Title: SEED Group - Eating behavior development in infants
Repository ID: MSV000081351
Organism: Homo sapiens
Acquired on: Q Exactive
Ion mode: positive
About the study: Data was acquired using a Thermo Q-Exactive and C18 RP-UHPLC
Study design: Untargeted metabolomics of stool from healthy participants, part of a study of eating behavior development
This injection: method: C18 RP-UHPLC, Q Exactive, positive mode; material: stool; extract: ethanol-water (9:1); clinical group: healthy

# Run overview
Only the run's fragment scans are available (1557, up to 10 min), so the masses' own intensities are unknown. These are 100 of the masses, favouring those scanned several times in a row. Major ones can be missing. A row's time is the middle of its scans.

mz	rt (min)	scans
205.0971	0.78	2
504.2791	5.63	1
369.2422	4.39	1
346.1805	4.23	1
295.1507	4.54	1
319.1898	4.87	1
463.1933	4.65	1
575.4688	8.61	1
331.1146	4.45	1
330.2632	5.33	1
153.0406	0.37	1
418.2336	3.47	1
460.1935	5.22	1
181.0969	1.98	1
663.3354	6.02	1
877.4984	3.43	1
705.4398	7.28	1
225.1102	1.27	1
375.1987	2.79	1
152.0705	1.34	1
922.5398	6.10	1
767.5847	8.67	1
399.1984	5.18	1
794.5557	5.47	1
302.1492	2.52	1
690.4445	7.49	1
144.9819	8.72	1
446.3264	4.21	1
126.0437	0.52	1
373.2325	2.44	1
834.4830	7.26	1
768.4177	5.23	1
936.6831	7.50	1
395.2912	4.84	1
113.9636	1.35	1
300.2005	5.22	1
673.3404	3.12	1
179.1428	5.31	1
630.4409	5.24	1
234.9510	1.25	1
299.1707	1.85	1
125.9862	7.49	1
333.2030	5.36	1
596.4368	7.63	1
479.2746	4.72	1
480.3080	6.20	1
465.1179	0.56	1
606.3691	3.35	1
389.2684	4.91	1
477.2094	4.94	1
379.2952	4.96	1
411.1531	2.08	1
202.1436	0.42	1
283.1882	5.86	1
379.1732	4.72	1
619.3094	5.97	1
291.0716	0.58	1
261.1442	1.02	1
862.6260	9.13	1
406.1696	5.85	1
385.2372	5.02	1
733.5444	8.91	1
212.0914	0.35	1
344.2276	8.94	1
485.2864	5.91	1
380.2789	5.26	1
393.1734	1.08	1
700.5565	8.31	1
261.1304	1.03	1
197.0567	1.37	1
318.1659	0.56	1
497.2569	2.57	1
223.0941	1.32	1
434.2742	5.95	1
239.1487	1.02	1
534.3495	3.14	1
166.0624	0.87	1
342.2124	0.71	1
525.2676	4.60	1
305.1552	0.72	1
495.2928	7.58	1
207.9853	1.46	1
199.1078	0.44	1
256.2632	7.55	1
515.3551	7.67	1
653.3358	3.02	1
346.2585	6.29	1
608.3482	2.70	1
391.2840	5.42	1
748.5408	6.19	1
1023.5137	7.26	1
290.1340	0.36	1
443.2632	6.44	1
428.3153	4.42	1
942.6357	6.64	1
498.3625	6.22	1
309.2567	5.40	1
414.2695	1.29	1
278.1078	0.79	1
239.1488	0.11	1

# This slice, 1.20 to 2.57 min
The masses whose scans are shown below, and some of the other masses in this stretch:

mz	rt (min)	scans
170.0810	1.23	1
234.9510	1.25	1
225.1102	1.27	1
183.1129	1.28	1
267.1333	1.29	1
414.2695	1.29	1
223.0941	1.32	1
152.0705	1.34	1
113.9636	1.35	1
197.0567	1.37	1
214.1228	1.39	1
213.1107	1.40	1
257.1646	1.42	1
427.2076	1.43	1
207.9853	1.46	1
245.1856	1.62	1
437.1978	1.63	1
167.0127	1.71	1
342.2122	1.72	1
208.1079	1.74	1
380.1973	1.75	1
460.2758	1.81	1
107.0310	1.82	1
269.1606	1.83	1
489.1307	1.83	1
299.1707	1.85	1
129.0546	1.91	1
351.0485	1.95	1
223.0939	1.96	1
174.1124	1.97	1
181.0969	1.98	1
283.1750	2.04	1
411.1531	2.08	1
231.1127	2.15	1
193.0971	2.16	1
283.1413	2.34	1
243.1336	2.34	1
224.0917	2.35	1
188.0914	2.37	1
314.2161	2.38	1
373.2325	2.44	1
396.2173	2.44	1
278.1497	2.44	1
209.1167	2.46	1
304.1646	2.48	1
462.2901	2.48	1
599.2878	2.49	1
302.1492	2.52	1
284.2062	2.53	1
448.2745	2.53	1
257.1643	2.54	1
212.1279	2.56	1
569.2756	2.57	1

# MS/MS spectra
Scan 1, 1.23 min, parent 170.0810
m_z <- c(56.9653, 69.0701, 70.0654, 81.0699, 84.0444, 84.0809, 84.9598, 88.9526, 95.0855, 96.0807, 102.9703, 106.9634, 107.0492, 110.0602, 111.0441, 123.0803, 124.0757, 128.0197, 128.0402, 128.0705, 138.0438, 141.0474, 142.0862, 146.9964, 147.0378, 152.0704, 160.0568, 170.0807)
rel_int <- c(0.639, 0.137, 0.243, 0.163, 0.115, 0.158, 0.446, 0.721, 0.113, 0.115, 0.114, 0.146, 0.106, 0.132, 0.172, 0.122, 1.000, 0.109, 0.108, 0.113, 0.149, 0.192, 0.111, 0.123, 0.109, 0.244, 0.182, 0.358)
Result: Best ion formula, uncertain: C8H12NO3+.

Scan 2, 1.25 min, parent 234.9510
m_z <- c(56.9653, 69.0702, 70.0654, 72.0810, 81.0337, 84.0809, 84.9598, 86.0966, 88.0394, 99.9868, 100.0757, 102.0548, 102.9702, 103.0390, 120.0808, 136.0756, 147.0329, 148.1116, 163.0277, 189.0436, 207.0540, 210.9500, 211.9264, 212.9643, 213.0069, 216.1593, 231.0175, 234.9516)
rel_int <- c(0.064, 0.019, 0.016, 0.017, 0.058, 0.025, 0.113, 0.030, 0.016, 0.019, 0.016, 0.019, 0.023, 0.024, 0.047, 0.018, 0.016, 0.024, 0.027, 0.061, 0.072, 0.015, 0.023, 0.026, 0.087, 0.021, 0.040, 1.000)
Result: No confident match or formula.

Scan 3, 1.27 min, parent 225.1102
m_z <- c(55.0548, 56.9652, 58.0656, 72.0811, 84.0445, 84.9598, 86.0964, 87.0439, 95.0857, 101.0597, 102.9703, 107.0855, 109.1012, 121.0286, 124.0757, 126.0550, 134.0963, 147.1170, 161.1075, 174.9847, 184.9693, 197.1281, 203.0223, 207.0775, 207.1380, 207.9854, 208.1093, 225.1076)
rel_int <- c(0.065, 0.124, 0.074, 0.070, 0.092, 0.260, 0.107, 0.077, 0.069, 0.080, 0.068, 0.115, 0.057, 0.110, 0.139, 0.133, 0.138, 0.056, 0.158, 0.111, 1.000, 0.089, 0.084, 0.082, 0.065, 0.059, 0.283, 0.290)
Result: By mass alone: 161.1075 C10H13N2+, 134.0963 C9H12N+, 109.1012 C8H13+, 107.0855 C8H11+, 101.0597 C5H9O2+, 95.0857 C7H11+, 87.0439 C4H7O2+, 86.0964 C5H12N+, 72.0811 C4H10N+, 58.0656 C3H8N+, 55.0548 C4H7+.

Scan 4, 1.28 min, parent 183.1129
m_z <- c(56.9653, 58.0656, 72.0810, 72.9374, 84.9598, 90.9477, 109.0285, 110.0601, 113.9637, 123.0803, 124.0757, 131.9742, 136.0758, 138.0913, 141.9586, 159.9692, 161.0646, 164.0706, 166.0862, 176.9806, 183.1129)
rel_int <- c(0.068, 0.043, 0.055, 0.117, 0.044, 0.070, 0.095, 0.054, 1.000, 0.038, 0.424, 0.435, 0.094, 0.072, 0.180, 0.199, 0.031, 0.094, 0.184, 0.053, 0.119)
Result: Best ion formula, uncertain: C9H15N2O2+. Another ion of the same compound would help confirm this. Much of the strong signal is not assigned to this ion.

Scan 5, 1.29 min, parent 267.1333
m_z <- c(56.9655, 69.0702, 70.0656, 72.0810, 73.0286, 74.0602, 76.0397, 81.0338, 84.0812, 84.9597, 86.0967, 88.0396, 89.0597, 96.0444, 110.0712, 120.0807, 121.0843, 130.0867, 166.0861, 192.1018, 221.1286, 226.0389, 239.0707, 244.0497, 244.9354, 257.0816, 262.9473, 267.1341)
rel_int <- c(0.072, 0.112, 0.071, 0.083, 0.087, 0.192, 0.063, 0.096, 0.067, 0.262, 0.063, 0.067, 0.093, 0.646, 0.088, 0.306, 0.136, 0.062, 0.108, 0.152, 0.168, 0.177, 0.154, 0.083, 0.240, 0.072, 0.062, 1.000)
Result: C13H19N2O4+; most likely C13H18N2O4 as [M+H]+. No structure assigned. Class: Carboxylic acids and derivatives. A better scan would help confirm this.
Peak assignments: 69.0702 C5H9+; 70.0656 C4H8N+; 72.0810 C4H10N+; 73.0286 C3H5O2+; 74.0602 C3H8NO+; 76.0397 C2H6NO2+; 81.0338 C5H5O+; 84.0812 C5H10N+; 86.0967 C5H12N+; 88.0396 C3H6NO2+; 89.0597 C4H9O2+; 96.0444 C5H6NO+; 120.0807 C8H10N+; 130.0867 C6H12NO2+; 166.0861 C9H12NO2+; 192.1018 C11H14NO2+ (loss of C2H5NO2); 221.1286 C12H17N2O2+ (loss of CH2O2); 267.1341 precursor

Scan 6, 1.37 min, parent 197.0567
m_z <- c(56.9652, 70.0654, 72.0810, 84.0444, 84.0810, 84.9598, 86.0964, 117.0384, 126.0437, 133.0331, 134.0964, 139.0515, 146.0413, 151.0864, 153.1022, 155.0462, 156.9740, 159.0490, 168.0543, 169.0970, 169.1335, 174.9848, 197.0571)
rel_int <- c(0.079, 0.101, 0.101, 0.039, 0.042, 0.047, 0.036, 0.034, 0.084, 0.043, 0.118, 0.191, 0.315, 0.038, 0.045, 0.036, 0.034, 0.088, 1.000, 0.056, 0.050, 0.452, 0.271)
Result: By mass alone: 70.0654 C4H8N+.

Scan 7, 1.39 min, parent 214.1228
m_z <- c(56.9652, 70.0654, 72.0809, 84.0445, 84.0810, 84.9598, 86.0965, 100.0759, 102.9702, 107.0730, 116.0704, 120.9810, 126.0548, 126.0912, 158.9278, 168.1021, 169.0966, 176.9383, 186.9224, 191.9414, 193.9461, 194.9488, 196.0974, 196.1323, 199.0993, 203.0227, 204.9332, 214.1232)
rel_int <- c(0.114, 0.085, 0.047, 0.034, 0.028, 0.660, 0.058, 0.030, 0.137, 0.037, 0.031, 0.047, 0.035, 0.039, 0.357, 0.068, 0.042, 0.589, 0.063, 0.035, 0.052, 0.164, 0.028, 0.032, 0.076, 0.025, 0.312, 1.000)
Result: By mass alone: 84.0445 C4H6NO+, 70.0654 C4H8N+.

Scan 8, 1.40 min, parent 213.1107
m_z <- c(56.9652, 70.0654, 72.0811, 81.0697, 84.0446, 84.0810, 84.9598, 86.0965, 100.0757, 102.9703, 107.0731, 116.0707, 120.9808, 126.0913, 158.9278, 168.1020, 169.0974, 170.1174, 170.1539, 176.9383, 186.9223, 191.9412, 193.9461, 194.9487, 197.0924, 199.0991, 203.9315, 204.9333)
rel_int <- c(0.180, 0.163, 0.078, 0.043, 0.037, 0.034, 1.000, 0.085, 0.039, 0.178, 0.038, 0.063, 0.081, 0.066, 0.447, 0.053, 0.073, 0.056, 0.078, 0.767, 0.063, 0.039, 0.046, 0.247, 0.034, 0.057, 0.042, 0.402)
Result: By mass alone: 72.0811 C4H10N+, 70.0654 C4H8N+.

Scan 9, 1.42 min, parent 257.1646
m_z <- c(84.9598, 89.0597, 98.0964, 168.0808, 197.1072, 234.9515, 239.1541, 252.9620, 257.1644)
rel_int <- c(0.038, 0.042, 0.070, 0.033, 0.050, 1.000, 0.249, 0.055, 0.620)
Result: Neutral losses: H2O to 239.1541. By mass alone: 98.0964 C6H12N+.

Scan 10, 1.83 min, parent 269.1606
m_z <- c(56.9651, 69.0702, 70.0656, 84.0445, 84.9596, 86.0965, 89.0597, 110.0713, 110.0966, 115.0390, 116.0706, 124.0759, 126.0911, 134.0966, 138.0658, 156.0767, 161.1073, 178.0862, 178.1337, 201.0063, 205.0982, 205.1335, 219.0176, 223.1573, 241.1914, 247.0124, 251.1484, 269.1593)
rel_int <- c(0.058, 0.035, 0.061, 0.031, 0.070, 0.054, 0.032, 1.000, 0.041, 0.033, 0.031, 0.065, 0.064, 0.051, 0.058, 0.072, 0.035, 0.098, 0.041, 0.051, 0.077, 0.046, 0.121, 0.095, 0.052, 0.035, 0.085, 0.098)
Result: C12H21N4O3+; most likely C12H20N4O3 as [M+H]+. No structure assigned. Class: Carboxylic acids and derivatives.
Peak assignments: 70.0656 C4H8N+; 86.0965 C5H12N+; 110.0713 C5H8N3+; 110.0966 C7H12N+; 124.0759 C7H10NO+; 126.0911 C7H12NO+; 134.0966 C9H12N+; 138.0658 C6H8N3O+; 156.0767 C6H10N3O2+; 178.0862 C10H12NO2+ (loss of C2H9N3O); 178.1337 C10H16N3+ (loss of C2H5NO3); 205.0982 C11H13N2O2+; 269.1593 precursor

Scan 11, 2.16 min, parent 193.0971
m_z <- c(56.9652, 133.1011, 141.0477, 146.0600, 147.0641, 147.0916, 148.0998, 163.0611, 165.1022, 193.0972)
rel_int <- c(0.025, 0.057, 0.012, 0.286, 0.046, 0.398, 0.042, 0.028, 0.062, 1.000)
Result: Composition C10H13N2O2+; not identified further.
Peak assignments: 146.0600 C9H8NO+ (loss of CH5NO); 147.0916 C9H11N2+ (loss of CH2O2); 148.0998 C9H12N2+•; 165.1022 C9H13N2O+ (loss of CO); 193.0972 precursor

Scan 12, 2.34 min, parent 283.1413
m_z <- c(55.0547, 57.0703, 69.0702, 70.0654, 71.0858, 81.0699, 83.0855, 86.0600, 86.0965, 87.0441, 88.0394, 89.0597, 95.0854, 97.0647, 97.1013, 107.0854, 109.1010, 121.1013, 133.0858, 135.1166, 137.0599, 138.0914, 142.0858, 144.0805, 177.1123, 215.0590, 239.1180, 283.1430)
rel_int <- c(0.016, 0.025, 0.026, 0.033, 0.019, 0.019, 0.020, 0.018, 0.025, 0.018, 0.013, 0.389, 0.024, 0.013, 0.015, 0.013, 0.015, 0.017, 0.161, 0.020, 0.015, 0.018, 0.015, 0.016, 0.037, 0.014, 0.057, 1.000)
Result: Best ion formula, uncertain: C12H24KN2O3+. Another ion of the same compound would help confirm this.
Peak assignments: 55.0547 C4H7+; 57.0703 C4H9+; 69.0702 C5H9+; 70.0654 C4H8N+; 71.0858 C5H11+; 81.0699 C6H9+; 83.0855 C6H11+; 86.0600 C4H8NO+; 86.0965 C5H12N+; 87.0441 C4H7O2+; 95.0854 C7H11+; 121.1013 C9H13+; 135.1166 C10H15+; 138.0914 C8H12NO+; 283.1430 precursor

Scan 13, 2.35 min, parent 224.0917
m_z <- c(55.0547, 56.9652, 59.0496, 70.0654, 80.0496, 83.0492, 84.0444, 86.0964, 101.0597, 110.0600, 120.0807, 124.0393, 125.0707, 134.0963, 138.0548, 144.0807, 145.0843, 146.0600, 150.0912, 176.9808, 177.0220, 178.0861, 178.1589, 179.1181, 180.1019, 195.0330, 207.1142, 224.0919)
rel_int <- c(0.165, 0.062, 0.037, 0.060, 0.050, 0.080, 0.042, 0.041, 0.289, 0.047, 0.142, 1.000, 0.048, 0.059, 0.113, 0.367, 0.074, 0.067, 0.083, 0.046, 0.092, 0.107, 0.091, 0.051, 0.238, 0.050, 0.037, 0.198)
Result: C11H14NO4+; most likely C11H14NO4 as [M]+. No structure assigned.
Peak assignments: 55.0547 C4H7+; 70.0654 C4H8N+; 80.0496 C5H6N+; 83.0492 C5H7O+; 84.0444 C4H6NO+; 101.0597 C5H9O2+; 110.0600 C6H8NO+; 120.0807 C8H10N+; 124.0393 C6H6NO2+; 134.0963 C9H12N+ (loss of C2H2O4); 138.0548 C7H8NO2+ (loss of C4H6O2); 144.0807 C10H10N+ (loss of CH4O4); 146.0600 C9H8NO+ (loss of C2H6O3); 150.0912 C9H12NO+ (loss of C2H2O3); 178.0861 C10H12NO2+ (loss of CH2O2); 180.1019 C10H14NO2+ (loss of CO2); 224.0919 precursor
Structure candidates for C11H14NO4 [M]+, most likely first: O=C(O)CCCC[n+]1cccc(C(=O)O)c1 (in silico) 0.15; not listed 0.85

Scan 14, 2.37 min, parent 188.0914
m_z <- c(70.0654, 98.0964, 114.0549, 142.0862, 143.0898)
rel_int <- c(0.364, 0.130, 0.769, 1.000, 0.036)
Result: C8H14NO4+; most likely C8H13NO4 as [M+H]+. No structure assigned. Class: Carboxylic acids and derivatives.
Peak assignments: 70.0654 C4H8N+; 98.0964 C6H12N+ (loss of C2H2O4); 114.0549 C5H8NO2+ (loss of C3H6O2); 142.0862 C7H12NO2+ (loss of CH2O2)

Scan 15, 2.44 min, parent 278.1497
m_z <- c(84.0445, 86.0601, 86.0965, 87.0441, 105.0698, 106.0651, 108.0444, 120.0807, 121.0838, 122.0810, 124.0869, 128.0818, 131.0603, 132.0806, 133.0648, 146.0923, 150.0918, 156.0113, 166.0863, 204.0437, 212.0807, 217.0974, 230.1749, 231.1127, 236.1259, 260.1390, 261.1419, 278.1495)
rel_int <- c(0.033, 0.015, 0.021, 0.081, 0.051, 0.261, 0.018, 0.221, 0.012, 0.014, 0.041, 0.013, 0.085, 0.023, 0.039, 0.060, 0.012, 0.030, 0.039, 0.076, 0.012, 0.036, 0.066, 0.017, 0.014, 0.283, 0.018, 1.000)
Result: Best ion formula, uncertain: C14H20N3O3+.
Peak assignments: 84.0445 C4H6NO+; 86.0601 C4H8NO+; 86.0965 C5H12N+; 87.0441 C4H7O2+; 105.0698 C8H9+; 106.0651 C7H8N+; 108.0444 C6H6NO+; 120.0807 C8H10N+; 122.0810 C4H12NO3+; 124.0869 C6H10N3+; 128.0818 C5H10N3O+; 131.0603 C8H7N2+; 132.0806 C9H10N+; 133.0648 C9H9O+; 146.0923 C5H12N3O2+; 150.0918 C9H12NO+; 166.0863 C9H12NO2+; 212.0807 C12H10N3O+; 217.0974 C12H13N2O2+ (loss of C2H7NO); 231.1127 C13H15N2O2+ (loss of CH5NO); 260.1390 C14H18N3O2+ (loss of H2O); 278.1495 precursor

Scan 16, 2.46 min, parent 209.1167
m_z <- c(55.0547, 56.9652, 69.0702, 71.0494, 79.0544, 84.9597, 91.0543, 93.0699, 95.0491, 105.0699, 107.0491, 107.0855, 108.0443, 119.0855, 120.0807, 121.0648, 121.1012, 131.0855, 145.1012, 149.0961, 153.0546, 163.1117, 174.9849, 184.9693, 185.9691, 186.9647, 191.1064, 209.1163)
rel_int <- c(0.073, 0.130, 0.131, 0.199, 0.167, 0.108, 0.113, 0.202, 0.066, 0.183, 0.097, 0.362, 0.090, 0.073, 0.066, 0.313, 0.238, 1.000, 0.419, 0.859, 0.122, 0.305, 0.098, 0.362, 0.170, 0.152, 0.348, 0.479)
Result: Composition C12H17O3+; not identified further.
Peak assignments: 55.0547 C4H7+; 69.0702 C5H9+; 71.0494 C4H7O+; 79.0544 C6H7+; 91.0543 C7H7+; 93.0699 C7H9+; 95.0491 C6H7O+; 105.0699 C8H9+; 107.0491 C7H7O+; 107.0855 C8H11+; 119.0855 C9H11+ (loss of C3H6O3); 121.0648 C8H9O+ (loss of C4H8O2); 121.1012 C9H13+ (loss of C3H4O3); 131.0855 C10H11+ (loss of C2H6O3); 145.1012 C11H13+ (loss of CH2O2 + H2O); 149.0961 C10H13O+ (loss of C2H4O2); 153.0546 C8H9O3+ (loss of C4H8); 163.1117 C11H15O+ (loss of CH2O2); 191.1064 C12H15O2+ (loss of H2O); 209.1163 precursor

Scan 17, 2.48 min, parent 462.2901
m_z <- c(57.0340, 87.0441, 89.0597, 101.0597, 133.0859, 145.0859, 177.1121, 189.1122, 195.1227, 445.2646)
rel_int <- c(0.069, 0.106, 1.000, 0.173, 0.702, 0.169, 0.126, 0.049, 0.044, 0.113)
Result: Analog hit: undecaethylene glycol | OCCOCCOCCOCCOCCOCCOCCOCCOCCOCCOCCO | [M+NH4]+ | delta -58.0419 | -C3H6O. Ion C19H44NO11+, neutral C19H40O11. The scaffold is a hypothesis.
Peak assignments: 87.0441 C4H7O2+; 89.0597 C4H9O2+; 177.1121 C8H17O4+; 445.2646 C19H41O11+ (loss of NH3)

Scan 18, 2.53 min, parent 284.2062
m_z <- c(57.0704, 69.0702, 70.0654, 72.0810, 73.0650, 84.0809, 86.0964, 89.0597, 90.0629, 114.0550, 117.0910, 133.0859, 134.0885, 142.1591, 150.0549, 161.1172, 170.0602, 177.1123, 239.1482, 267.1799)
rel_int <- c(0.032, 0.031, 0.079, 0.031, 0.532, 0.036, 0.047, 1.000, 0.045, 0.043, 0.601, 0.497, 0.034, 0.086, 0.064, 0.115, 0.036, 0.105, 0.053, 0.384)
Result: Tentatively 3,6,9,12,15-Pentaoxaheptadecan-1-ol, CCOCCOCCOCCOCCOCCO (C12H26O6, [M+NH4]+). Class: Organooxygen compounds.
Peak assignments: 73.0650 C4H9O+; 89.0597 C4H9O2+; 117.0910 C6H13O2+; 239.1482 C10H23O6+ (loss of C2H7N); 267.1799 C12H27O6+ (loss of NH3)
Structure candidates for C12H26O6 [M+NH4]+, most likely first: 3,6,9,12,15-Pentaoxaheptadecan-1-ol, CCOCCOCCOCCOCCOCCO 0.61; not listed 0.39

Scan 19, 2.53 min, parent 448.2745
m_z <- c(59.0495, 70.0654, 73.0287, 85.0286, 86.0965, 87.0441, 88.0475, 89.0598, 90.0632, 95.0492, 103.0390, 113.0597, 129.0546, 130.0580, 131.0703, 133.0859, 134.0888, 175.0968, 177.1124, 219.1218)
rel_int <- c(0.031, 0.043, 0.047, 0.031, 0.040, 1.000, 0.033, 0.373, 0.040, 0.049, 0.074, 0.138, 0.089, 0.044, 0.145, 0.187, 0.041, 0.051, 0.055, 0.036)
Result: Best ion formula, uncertain: C18H42NO11+.
Peak assignments: 73.0287 C3H5O2+; 87.0441 C4H7O2+; 89.0598 C4H9O2+; 95.0492 C6H7O+; 103.0390 C4H7O3+; 113.0597 C6H9O2+; 129.0546 C6H9O3+; 131.0703 C6H11O3+; 175.0968 C8H15O4+; 177.1124 C8H17O4+

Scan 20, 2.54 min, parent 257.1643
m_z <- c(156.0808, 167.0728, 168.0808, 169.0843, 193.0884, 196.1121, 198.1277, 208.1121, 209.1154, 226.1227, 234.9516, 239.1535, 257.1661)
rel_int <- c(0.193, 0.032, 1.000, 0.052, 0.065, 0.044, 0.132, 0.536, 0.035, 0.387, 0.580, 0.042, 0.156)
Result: Tentatively Chanoclavine-I, CNC1Cc2c[nH]c3cccc(c23)C1C=C(C)CO (C16H20N2O, [M+H]+). Class: Ergoline and derivatives.
Peak assignments: 156.0808 C11H10N+; 168.0808 C12H10N+ (loss of C4H11NO); 196.1121 C14H14N+ (loss of C2H7NO); 198.1277 C14H16N+ (loss of C2H5NO); 208.1121 C15H14N+; 226.1227 C15H16NO+ (loss of CH5N); 239.1535 C16H19N2+ (loss of H2O); 257.1661 precursor
Structure candidates for C16H20N2O [M+H]+, most likely first: Chanoclavine-I, CNC1Cc2c[nH]c3cccc(c23)C1C=C(C)CO 0.61; CN1C(O)C2c3c[nH]c4cccc(c34)CC2C1(C)C (in silico) 0.05; Fumigaclavine B, CC1CN(C)C2Cc3c[nH]c4cccc(c34)C2C1O 0.03; not listed 0.31

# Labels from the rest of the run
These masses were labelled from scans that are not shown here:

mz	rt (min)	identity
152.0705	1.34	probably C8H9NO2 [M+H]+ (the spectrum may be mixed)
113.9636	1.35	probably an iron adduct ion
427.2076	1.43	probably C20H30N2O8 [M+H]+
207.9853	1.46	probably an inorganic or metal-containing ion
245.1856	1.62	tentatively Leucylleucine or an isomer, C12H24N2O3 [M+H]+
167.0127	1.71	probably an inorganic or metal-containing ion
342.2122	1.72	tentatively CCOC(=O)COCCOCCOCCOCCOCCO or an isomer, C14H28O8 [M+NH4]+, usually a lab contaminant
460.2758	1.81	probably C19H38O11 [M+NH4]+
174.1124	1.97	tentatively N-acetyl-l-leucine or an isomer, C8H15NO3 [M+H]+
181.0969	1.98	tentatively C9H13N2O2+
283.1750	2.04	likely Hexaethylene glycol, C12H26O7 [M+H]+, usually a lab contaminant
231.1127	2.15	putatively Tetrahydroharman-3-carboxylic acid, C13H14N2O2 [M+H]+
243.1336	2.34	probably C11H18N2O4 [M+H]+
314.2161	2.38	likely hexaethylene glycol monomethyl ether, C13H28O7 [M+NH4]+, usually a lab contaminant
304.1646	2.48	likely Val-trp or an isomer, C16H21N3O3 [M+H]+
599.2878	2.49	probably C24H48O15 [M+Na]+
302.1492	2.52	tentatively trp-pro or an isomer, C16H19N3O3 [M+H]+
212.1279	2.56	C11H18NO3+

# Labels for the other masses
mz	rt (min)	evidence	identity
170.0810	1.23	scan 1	tentatively C8H12NO3+
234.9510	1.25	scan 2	no label
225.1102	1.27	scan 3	no label
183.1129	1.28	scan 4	tentatively C9H15N2O2+ (the spectrum may be mixed)
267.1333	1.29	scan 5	probably C13H18N2O4 [M+H]+
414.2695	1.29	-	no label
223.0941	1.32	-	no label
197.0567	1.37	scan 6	no label
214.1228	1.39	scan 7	no label
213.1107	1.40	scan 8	no label
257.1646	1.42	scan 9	no label
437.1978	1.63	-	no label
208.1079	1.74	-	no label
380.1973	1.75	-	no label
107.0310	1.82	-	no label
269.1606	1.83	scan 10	probably C12H20N4O3 [M+H]+
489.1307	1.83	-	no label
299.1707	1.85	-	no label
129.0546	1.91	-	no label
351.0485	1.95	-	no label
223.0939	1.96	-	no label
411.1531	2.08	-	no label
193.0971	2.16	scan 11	C10H13N2O2+
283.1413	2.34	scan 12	tentatively C12H24KN2O3+
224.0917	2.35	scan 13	probably C11H14NO4 [M]+
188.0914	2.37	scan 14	probably C8H13NO4 [M+H]+
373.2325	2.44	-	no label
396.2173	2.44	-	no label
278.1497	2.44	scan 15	tentatively C14H20N3O3+
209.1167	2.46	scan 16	C12H17O3+
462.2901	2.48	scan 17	probably C19H40O11 [M+NH4]+
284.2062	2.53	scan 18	tentatively 3,6,9,12,15-Pentaoxaheptadecan-1-ol, C12H26O6 [M+NH4]+, usually a lab contaminant
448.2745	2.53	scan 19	tentatively C18H42NO11+
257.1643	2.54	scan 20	tentatively Chanoclavine-I, C16H20N2O [M+H]+
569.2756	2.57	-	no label